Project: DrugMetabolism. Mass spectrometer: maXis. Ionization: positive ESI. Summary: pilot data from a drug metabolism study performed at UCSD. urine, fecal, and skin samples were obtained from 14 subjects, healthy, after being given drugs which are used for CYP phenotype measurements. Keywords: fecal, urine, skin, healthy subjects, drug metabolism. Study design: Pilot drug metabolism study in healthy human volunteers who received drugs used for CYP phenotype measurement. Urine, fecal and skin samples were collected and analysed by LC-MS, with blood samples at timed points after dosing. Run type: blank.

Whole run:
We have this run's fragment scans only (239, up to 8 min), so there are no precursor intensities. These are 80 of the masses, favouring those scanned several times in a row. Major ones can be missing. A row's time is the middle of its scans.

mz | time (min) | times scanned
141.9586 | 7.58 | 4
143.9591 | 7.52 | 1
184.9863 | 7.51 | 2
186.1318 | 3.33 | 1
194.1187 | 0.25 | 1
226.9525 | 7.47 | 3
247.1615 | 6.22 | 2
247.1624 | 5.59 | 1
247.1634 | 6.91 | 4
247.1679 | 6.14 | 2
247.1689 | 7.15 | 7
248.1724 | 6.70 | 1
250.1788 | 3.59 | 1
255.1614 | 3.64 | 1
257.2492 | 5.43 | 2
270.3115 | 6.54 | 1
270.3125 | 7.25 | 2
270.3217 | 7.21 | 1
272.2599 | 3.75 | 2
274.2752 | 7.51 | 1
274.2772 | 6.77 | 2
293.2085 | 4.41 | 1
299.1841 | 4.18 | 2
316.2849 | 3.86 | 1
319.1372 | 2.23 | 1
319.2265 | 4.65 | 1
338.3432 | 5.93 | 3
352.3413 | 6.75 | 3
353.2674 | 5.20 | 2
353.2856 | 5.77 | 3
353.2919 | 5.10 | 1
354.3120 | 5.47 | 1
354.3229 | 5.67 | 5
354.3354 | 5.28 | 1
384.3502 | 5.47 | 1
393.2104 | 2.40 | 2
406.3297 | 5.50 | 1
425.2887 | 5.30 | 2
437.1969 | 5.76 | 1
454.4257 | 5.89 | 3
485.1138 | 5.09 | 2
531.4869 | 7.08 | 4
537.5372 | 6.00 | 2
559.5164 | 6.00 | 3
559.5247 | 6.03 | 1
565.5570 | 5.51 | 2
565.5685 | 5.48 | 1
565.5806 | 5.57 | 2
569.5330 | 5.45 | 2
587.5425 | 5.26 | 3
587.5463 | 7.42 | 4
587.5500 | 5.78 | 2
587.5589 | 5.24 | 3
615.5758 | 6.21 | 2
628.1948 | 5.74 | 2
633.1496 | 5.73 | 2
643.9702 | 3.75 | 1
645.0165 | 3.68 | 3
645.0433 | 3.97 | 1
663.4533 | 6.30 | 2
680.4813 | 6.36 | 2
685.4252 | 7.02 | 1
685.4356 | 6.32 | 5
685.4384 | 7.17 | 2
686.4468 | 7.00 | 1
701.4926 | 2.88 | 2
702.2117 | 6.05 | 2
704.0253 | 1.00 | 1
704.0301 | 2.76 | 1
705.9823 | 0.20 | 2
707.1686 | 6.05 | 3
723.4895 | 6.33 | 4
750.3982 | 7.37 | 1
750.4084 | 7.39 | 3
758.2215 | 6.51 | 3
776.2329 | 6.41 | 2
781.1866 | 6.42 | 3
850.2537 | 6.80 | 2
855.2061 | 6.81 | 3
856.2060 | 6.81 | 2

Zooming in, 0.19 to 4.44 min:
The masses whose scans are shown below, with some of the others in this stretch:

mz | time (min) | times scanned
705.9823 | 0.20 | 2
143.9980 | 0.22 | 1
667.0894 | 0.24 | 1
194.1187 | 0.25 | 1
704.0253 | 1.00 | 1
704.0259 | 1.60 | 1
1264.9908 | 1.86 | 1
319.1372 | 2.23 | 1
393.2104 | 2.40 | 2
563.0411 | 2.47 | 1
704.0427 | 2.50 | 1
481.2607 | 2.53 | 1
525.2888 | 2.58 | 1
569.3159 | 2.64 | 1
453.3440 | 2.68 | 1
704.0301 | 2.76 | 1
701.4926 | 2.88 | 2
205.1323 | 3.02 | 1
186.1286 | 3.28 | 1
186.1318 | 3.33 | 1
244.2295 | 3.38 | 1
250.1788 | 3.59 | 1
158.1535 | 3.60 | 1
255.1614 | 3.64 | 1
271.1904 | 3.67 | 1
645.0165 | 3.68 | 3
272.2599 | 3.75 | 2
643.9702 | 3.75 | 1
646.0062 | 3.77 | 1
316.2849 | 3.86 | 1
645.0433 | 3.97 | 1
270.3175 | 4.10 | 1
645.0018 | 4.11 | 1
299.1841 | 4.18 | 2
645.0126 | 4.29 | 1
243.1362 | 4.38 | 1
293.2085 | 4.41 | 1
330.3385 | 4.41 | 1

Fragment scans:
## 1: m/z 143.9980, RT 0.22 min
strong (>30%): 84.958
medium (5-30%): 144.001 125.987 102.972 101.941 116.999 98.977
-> Reads as inorganic or metal-containing ion. Confidence 0.80.

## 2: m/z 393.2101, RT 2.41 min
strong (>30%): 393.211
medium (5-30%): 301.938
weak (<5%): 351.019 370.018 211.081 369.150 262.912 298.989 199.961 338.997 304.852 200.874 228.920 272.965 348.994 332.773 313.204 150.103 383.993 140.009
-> Composition C16H34NaO9+; not identified further. This ion alone may not settle the call.

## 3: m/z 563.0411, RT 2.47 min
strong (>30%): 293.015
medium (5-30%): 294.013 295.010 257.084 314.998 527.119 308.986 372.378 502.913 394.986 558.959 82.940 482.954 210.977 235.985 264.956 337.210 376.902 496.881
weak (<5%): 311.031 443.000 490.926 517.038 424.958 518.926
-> Tentative formulas, best first: C21H20ClO16+ 0.10. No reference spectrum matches.

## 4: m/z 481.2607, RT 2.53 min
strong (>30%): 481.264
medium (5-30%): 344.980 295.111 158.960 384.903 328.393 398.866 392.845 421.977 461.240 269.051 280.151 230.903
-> Composition C20H42NaO11+; not identified further. This ion alone may not settle the call.

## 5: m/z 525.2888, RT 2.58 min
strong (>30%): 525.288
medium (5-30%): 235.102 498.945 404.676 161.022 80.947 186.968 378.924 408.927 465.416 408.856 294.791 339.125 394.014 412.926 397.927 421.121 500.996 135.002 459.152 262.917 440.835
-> Composition C22H46NaO12+; not identified further. This ion alone may not settle the call.

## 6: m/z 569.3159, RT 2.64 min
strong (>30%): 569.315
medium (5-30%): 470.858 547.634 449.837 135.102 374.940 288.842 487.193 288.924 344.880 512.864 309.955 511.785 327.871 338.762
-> Tentative composition C24H50NaO13+. This ion alone may not settle the call.

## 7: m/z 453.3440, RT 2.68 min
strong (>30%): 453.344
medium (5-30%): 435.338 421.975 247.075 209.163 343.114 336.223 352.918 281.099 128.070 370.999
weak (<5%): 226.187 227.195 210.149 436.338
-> Composition C24H45N4O4+; not identified further. A better scan would help confirm this.

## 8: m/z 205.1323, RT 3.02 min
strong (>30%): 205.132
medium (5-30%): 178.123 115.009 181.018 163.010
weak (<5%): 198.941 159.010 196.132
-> Composition C10H18N2NaO+; not identified further. A better scan would help confirm this.

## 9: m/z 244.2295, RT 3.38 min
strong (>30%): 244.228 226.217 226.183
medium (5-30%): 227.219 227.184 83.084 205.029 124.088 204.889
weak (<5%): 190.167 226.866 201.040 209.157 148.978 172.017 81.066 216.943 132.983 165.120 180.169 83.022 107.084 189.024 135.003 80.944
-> Tentative composition C14H30NO2+. A better scan would help confirm this. Confidence 0.69.
Fragment ions: m/z 83.084 C6H11+; m/z 226.217 C14H28NO+; m/z 244.228 C14H30NO2+ precursor

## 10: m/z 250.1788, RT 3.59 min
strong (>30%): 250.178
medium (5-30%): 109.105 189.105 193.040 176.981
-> Tentative composition C15H24NO2+. A better scan would help confirm this.

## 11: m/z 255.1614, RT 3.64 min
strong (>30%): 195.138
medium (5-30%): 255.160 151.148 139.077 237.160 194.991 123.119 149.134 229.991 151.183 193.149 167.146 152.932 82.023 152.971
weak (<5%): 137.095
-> C14H23O4+; most likely C14H22O4 as [M+H]+. No structure assigned. A better scan would help confirm this. Confidence 0.81.
Fragment ions: m/z 137.095 C9H13O+; m/z 151.148 C11H19+; m/z 195.138 C12H19O2+; m/z 255.160 C14H23O4+ precursor

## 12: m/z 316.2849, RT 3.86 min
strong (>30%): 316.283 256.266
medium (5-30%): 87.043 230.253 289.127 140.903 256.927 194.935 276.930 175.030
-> Tentative composition C18H38NO3+. A better scan would help confirm this.

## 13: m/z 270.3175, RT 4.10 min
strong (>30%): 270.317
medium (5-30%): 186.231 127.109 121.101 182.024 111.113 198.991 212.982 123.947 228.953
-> Tentative composition C18H40N+. A better scan would help confirm this.

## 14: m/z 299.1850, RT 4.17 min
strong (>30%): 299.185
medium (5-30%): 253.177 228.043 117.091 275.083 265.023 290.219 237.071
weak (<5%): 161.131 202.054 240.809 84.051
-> Tentative composition C16H27O5+.

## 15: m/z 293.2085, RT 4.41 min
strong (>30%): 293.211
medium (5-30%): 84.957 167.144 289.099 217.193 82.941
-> Tentative composition C18H29O3+. A better scan would help confirm this.

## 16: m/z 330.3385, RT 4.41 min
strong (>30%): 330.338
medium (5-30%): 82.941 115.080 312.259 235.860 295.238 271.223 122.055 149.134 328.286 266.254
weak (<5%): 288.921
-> Tentative composition C20H44NO2+. A better scan would help confirm this.

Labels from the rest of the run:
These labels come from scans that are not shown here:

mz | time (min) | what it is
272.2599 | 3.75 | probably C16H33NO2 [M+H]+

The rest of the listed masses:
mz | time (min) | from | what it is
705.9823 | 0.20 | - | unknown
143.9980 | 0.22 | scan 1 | probably an inorganic or metal-containing ion
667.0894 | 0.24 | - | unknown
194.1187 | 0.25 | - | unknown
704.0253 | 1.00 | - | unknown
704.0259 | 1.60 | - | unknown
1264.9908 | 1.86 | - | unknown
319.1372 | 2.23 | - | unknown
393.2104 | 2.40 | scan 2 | probably C16H34NaO9+
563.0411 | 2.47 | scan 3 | unknown
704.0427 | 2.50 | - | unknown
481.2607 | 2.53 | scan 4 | probably C20H42NaO11+
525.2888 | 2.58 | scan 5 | probably C22H46NaO12+
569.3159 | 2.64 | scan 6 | tentatively C24H50NaO13+
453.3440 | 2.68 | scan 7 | probably C24H45N4O4+
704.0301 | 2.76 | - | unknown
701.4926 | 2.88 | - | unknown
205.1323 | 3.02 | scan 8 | probably C10H18N2NaO+
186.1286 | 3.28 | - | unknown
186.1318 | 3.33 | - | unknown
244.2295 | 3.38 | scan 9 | tentatively C14H30NO2+
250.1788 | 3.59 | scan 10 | tentatively C15H24NO2+
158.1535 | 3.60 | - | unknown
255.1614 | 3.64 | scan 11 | probably C14H22O4 [M+H]+
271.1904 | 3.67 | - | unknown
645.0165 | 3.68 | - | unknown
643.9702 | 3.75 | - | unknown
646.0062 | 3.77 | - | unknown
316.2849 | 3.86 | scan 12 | tentatively C18H38NO3+
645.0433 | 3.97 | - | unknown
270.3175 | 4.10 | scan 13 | tentatively C18H40N+
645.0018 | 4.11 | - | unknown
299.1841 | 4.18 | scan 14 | tentatively C16H27O5+
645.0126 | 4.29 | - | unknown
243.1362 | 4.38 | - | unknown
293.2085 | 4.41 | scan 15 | tentatively C18H29O3+
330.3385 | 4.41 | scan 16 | tentatively C20H44NO2+